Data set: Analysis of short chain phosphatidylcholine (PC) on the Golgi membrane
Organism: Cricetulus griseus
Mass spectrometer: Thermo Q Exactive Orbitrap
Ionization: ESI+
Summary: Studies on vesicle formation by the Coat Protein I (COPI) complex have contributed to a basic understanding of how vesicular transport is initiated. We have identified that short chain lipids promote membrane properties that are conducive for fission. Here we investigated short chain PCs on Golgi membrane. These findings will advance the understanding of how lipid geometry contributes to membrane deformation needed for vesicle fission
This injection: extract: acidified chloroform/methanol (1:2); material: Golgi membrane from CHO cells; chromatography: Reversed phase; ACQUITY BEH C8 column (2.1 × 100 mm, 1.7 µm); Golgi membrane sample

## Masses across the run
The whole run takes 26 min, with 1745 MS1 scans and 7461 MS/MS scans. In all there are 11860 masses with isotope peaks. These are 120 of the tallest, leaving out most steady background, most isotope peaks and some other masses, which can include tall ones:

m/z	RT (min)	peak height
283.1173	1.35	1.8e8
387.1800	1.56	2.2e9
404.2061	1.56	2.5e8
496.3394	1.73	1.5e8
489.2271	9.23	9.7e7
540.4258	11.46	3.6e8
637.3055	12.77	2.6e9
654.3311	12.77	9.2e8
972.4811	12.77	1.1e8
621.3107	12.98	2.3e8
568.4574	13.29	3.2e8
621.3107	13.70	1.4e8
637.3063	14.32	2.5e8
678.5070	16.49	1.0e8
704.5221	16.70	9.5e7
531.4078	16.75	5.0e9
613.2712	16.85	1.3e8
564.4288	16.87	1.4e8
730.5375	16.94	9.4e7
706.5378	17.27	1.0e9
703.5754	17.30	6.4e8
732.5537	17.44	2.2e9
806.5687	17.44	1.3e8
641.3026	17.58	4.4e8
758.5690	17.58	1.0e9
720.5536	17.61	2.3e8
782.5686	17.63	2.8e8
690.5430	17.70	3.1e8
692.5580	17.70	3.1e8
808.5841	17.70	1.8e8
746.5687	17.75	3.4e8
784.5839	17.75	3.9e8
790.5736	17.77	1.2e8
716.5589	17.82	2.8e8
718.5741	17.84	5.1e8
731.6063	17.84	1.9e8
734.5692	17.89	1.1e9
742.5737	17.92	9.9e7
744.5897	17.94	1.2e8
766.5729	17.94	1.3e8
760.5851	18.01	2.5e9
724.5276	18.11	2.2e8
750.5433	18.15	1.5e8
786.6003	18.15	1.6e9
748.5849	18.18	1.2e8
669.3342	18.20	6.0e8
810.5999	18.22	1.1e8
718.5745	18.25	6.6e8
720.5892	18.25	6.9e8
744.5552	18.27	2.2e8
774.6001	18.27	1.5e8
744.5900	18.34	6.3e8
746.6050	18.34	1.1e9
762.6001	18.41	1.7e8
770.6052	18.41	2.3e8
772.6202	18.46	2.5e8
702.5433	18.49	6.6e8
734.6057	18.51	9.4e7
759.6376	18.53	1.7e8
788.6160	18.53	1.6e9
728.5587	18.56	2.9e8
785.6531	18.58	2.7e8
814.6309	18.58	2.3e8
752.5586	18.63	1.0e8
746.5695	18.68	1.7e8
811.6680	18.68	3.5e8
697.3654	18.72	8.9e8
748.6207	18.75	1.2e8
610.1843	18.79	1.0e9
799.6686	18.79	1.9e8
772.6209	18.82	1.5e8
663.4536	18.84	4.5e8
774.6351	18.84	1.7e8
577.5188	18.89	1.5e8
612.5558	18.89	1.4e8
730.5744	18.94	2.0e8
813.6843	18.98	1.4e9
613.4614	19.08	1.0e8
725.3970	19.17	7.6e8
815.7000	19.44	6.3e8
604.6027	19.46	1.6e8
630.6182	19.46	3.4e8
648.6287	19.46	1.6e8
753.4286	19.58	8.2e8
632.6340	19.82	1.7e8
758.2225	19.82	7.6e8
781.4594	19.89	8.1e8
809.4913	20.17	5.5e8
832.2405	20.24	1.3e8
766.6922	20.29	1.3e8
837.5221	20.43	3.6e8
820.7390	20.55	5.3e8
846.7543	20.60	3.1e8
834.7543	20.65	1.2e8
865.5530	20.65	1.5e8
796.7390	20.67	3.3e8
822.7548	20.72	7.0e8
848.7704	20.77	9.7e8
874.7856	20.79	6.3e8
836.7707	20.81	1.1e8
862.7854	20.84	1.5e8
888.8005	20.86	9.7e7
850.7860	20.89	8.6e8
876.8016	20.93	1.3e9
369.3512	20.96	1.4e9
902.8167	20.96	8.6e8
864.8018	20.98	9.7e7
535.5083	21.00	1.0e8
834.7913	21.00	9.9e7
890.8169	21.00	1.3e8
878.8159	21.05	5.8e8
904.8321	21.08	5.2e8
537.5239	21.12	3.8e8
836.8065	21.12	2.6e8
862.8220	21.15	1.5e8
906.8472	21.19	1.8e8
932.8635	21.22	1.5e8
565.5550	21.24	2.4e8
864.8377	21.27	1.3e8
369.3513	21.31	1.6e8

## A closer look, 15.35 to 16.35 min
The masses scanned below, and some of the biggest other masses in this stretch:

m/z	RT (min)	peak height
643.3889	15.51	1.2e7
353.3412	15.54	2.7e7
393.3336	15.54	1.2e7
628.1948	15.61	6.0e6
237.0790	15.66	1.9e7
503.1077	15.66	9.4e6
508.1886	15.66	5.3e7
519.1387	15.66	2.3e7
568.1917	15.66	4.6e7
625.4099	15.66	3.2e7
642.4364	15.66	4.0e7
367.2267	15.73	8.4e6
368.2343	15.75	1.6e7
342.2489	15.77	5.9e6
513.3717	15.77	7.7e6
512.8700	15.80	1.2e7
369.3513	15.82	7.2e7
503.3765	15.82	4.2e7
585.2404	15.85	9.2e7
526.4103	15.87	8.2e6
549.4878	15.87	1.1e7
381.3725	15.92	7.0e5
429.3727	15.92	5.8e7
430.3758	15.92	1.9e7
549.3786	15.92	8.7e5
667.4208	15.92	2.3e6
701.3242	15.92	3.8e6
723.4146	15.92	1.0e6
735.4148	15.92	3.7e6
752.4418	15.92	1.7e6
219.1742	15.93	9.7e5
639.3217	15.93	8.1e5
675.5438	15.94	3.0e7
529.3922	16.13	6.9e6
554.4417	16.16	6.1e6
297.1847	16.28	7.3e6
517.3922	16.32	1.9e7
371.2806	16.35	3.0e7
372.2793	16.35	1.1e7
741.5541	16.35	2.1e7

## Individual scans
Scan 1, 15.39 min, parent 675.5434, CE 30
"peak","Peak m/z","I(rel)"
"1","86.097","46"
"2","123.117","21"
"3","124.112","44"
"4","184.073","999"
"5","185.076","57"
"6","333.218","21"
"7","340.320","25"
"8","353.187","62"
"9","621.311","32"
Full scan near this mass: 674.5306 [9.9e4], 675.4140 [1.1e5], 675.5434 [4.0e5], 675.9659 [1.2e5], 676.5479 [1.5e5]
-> Lipid: SM 32:1;O2 (C37H75N2O6P, [M+H]+). Only the total of carbons and double bonds is known.
Peak assignments: 86.097 C5H12N+ | 124.112 C8H14N+ | 184.073 C5H15NO4P+

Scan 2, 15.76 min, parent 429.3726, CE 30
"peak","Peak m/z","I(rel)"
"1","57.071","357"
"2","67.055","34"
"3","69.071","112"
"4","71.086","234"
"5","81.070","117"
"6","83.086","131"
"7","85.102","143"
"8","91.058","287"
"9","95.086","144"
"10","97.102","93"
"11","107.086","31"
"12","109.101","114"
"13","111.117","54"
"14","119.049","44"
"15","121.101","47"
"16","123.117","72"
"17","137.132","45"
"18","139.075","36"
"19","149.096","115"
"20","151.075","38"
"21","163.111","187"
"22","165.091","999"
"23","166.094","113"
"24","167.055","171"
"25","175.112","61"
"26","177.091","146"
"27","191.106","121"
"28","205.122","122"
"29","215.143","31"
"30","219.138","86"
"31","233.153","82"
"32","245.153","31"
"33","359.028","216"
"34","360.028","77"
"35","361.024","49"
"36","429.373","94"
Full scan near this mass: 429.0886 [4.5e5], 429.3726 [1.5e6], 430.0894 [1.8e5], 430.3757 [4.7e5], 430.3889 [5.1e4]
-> Ion formula probably C29H49O2+. (p = 0.58).
Structure candidates, most likely first: Cc1c(C)c2c(c(C)c1O)C=CC(C)(CCCC(C)CCCC(C)CCCC(C)C)O2 as [M+H]+: 0.14 | Cc1c(C)c2c(c(C)c1O)CCC(C)(CCCC(C)CCCC(C)CCCC(C)(C)O)O2 as [M+H-H2O]+: 0.09 | not listed: 0.77
Peak assignments: 57.071 C4H9+ | 69.071 C5H9+ | 71.086 C5H11+ | 81.070 C6H9+ | 83.086 C6H11+ | 85.102 C6H13+ | 95.086 C7H11+ | 97.102 C7H13+ | 109.101 C8H13+ | 111.117 C8H15+ | 119.049 C8H7O+ | 121.101 C9H13+ | 137.132 C10H17+ | 149.096 C10H13O+ | 163.111 C11H15O+ | 165.091 C10H13O2+ | 175.112 C12H15O+ | 177.091 C11H13O2+ | 191.106 C12H15O2+ | 205.122 C13H17O2+ | 219.138 C14H19O2+ | 233.153 C15H21O2+ | 429.373 C29H49O2+ precursor

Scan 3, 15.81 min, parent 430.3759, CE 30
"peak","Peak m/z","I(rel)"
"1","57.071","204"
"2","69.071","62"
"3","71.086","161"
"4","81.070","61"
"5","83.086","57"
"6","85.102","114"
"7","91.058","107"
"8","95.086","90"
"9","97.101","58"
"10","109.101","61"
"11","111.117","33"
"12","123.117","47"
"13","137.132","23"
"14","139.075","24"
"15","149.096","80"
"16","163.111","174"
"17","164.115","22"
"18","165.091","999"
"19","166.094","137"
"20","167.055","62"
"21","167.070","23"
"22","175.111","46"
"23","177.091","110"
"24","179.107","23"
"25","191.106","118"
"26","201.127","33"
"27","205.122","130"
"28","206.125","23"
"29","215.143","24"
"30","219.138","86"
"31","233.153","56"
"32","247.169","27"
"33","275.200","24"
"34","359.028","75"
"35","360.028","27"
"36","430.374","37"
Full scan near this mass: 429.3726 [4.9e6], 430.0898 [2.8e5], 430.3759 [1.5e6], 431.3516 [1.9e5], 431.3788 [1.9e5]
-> Small ions: 109.101 C8H13+, 97.101 C7H13+, 95.086 C7H11+, 85.102 C6H13+, 83.086 C6H11+, 81.070 C6H9+, 71.086 C5H11+, 69.071 C5H9+. No formula scored well. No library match.

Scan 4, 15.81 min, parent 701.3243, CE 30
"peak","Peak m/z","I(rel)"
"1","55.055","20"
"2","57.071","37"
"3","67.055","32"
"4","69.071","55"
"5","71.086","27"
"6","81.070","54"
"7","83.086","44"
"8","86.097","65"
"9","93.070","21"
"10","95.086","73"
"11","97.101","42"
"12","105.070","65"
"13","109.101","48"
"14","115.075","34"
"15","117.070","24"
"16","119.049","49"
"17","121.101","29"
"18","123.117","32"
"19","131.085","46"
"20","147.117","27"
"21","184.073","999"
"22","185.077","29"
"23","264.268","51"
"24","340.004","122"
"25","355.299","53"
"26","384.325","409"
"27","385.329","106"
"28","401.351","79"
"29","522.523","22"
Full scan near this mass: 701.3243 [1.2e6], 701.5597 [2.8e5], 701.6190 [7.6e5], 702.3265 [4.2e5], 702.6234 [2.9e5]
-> Small ions: 105.070 C8H9+, 95.086 C7H11+, 86.097 C5H12N+, 81.070 C6H9+, 69.071 C5H9+. No formula scored well. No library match. The spectrum may be mixed.

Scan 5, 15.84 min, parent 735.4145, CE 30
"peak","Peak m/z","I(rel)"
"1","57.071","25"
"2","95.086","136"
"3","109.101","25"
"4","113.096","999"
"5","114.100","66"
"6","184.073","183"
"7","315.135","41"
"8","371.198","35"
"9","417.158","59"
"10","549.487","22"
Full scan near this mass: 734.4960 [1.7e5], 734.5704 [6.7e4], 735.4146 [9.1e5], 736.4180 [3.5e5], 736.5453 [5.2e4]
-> Small ions: 113.096 C7H13O+, 95.086 C7H11+. No formula scored well. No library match.

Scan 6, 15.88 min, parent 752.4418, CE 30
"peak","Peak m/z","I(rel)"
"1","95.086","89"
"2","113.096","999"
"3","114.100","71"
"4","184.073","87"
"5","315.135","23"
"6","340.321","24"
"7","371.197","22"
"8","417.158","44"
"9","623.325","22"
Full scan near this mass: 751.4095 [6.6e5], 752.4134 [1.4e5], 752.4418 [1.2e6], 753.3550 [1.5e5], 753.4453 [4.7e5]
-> Small ions: 113.096 C7H13O+, 95.086 C7H11+. No formula scored well. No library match.

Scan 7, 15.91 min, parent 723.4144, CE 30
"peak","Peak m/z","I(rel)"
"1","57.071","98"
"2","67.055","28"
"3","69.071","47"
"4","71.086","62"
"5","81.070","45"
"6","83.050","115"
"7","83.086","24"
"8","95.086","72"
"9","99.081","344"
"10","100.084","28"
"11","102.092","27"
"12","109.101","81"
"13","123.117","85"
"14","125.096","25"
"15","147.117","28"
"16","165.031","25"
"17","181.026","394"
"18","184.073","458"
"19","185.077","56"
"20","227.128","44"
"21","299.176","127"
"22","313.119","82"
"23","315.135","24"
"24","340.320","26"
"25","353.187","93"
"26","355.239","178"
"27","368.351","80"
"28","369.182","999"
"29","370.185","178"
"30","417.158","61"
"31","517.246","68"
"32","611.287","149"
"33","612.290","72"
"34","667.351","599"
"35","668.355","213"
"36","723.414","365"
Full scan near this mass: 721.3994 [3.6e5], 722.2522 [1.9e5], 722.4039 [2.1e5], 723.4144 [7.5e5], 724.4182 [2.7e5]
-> Small ions: 109.101 C8H13+, 99.081 C6H11O+, 95.086 C7H11+, 83.050 C5H7O+, 71.086 C5H11+. No formula scored well. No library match.

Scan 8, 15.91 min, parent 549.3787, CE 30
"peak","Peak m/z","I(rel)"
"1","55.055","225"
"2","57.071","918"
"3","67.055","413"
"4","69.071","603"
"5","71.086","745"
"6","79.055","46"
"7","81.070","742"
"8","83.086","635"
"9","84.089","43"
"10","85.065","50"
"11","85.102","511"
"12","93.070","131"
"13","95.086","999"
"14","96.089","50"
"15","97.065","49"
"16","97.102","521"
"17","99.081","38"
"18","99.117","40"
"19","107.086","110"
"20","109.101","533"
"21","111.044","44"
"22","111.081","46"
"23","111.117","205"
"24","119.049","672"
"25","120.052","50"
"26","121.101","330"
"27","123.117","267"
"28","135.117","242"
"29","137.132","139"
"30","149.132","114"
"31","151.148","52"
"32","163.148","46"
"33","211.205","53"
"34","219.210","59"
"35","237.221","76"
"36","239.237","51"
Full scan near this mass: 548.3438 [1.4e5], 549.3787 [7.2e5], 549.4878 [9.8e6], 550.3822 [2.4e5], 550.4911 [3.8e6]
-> Small ions: 151.148 C11H19+, 149.132 C11H17+, 137.132 C10H17+, 135.117 C10H15+, 121.101 C9H13+, 111.117 C8H15+, 109.101 C8H13+, 107.086 C8H11+, 97.102 C7H13+, 95.086 C7H11+, 93.070 C7H9+, 85.102 C6H13+, 85.065 C5H9O+, 83.086 C6H11+, 81.070 C6H9+, 71.086 C5H11+, 69.071 C5H9+, 67.055 C5H7+. No formula scored well. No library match. The spectrum may be mixed.

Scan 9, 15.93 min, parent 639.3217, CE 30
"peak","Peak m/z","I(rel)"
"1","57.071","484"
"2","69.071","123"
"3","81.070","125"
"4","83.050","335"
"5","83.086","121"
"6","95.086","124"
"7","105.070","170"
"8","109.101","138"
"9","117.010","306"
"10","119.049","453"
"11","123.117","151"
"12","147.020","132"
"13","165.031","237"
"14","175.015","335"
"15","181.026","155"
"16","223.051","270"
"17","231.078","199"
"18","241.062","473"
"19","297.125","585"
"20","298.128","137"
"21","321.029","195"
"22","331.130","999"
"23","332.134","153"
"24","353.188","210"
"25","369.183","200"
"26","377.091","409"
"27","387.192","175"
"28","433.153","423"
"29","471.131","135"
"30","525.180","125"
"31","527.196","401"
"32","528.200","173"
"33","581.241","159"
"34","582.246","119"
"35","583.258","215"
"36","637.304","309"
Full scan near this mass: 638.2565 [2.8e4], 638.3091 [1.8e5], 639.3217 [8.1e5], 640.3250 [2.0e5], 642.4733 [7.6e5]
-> Small ions: 109.101 C8H13+, 105.070 C8H9+, 95.086 C7H11+, 83.086 C6H11+, 83.050 C5H7O+, 81.070 C6H9+, 69.071 C5H9+. No formula scored well. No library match.

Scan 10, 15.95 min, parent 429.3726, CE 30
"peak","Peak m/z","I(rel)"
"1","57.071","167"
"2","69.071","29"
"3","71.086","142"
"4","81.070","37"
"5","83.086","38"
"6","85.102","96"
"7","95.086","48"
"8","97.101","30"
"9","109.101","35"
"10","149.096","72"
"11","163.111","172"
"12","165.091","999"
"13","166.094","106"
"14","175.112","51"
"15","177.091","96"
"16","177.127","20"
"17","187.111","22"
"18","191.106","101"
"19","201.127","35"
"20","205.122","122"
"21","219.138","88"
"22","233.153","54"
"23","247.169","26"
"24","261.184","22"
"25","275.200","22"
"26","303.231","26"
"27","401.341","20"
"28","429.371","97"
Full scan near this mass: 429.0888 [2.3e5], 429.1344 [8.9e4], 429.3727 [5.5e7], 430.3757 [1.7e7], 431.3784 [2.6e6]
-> The ion is C29H49O2+. (p = 0.99). Class: Prenol lipids.
Peak assignments: 57.071 C4H9+ | 71.086 C5H11+ | 85.102 C6H13+ | 95.086 C7H11+ | 149.096 C10H13O+ | 163.111 C11H15O+ | 165.091 C10H13O2+ | 175.112 C12H15O+ | 177.091 C11H13O2+ | 191.106 C12H15O2+ | 205.122 C13H17O2+ | 219.138 C14H19O2+ | 233.153 C15H21O2+ | 429.371 C29H49O2+ precursor

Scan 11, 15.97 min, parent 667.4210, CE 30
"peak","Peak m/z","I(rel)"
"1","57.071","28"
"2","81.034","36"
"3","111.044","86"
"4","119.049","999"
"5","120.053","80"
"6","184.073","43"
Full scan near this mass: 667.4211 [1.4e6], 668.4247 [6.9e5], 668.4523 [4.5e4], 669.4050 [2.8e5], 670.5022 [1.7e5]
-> Small ions: 111.044 C6H7O2+. Candidate ion formulas, none certain: C40H59O8+, score 0.43. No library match.

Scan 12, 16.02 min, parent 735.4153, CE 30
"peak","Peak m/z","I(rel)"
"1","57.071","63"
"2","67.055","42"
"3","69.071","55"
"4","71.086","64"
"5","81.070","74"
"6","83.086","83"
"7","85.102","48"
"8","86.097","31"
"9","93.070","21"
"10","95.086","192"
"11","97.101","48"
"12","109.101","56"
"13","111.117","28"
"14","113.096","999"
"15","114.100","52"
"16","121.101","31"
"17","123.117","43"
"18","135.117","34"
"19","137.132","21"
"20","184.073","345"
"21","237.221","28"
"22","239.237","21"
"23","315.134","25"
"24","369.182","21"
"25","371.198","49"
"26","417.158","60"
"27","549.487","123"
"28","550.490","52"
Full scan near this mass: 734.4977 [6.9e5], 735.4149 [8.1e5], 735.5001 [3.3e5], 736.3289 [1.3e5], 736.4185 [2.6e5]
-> Small ions: 113.096 C7H13O+, 109.101 C8H13+, 95.086 C7H11+, 83.086 C6H11+, 81.070 C6H9+, 71.086 C5H11+. No formula scored well. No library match.

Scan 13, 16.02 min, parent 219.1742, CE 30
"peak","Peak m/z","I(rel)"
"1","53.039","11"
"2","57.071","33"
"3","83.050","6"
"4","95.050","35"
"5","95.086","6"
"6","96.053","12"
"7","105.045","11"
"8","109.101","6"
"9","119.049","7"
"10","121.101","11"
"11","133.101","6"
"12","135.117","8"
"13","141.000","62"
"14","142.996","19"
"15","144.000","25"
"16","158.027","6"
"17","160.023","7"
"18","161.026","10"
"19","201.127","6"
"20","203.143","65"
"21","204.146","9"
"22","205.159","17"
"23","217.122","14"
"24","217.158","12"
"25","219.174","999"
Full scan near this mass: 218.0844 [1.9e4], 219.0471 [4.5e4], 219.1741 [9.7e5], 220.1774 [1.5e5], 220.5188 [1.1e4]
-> Ion formula probably C15H23O+. (p = 0.69).
Peak assignments: 53.039 C4H5+ | 57.071 C4H9+ | 83.050 C5H7O+ | 95.050 C6H7O+ | 95.086 C7H11+ | 109.101 C8H13+ | 119.049 C8H7O+ | 121.101 C9H13+ | 133.101 C10H13+ | 135.117 C10H15+ | 203.143 C14H19O+ | 205.159 C14H21O+ | 219.174 C15H23O+ precursor

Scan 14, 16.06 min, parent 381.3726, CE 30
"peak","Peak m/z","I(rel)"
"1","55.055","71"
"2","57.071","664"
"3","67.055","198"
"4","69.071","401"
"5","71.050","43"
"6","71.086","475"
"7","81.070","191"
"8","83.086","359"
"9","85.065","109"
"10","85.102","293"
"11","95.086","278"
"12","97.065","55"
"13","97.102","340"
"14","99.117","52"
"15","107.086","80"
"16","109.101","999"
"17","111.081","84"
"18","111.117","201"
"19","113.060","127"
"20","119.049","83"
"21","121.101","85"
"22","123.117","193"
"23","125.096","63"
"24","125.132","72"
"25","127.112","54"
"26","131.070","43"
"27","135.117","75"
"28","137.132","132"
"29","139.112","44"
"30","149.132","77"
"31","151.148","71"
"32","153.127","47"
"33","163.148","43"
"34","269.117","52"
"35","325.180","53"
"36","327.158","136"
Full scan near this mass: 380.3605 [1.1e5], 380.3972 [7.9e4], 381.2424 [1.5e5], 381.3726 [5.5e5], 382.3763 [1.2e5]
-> Ion C25H49O2+, likely [M+H]+ of C25H48O2; structure open. (p = 0.73).
Peak assignments: 55.055 C4H7+ | 57.071 C4H9+ | 67.055 C5H7+ | 69.071 C5H9+ | 71.050 C4H7O+ | 71.086 C5H11+ | 81.070 C6H9+ | 83.086 C6H11+ | 85.065 C5H9O+ | 85.102 C6H13+ | 95.086 C7H11+ | 97.065 C6H9O+ | 97.102 C7H13+ | 99.117 C7H15+ | 107.086 C8H11+ | 109.101 C8H13+ | 111.081 C7H11O+ | 111.117 C8H15+ | 113.060 C6H9O2+ | 121.101 C9H13+ | 125.096 C8H13O+ | 125.132 C9H17+ | 127.112 C8H15O+ | 135.117 C10H15+ | 137.132 C10H17+ | 139.112 C9H15O+ | 149.132 C11H17+ | 151.148 C11H19+ | 153.127 C10H17O+ | 163.148 C12H19+

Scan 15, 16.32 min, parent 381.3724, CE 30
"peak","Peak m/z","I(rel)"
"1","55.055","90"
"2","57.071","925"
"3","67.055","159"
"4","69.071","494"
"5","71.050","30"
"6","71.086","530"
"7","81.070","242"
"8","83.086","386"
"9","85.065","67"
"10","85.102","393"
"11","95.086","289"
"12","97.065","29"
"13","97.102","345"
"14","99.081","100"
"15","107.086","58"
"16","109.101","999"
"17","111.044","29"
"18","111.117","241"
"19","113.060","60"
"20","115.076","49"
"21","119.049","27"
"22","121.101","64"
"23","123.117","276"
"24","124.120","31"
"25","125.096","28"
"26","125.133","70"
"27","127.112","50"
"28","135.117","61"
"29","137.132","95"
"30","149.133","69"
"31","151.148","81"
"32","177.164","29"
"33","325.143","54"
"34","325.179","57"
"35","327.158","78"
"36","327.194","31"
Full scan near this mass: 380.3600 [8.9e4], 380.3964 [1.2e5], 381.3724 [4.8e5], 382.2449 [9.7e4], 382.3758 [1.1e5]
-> Ion C25H49O2+, likely [M+H]+ of C25H48O2; structure open. (p = 0.73).
Peak assignments: 55.055 C4H7+ | 57.071 C4H9+ | 67.055 C5H7+ | 69.071 C5H9+ | 71.086 C5H11+ | 81.070 C6H9+ | 83.086 C6H11+ | 85.065 C5H9O+ | 85.102 C6H13+ | 95.086 C7H11+ | 97.102 C7H13+ | 99.081 C6H11O+ | 107.086 C8H11+ | 109.101 C8H13+ | 111.117 C8H15+ | 113.060 C6H9O2+ | 115.076 C6H11O2+ | 121.101 C9H13+ | 125.133 C9H17+ | 127.112 C8H15O+ | 135.117 C10H15+ | 137.132 C10H17+ | 149.133 C11H17+ | 151.148 C11H19+

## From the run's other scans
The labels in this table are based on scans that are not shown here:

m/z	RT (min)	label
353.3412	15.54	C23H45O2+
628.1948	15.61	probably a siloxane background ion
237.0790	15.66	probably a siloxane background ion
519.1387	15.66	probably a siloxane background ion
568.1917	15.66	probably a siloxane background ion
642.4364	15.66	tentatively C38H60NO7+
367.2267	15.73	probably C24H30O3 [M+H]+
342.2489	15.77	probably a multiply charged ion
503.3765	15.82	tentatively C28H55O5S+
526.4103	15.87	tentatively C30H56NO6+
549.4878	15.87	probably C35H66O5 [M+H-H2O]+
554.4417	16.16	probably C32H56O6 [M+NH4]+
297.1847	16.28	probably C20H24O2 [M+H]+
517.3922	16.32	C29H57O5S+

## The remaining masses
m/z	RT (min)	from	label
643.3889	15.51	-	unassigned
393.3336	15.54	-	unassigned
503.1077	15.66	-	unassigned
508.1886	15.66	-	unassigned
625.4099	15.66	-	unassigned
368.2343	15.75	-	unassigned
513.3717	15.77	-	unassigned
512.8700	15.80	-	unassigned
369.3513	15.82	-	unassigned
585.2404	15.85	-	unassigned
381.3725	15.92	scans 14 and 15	probably C25H48O2 [M+H]+
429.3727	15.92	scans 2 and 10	tentatively C29H49O2+
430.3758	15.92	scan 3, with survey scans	probably an isotope peak of 429.3727
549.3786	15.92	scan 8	unassigned
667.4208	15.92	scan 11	unassigned
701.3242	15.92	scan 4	unassigned
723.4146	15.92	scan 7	unassigned
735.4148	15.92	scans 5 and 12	unassigned
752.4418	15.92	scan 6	unassigned
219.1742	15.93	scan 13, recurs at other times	tentatively C15H23O+ (perhaps background, or a peak's tail)
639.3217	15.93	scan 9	unassigned
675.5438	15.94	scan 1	SM 32:1;O2, C37H75N2O6P [M+H]+
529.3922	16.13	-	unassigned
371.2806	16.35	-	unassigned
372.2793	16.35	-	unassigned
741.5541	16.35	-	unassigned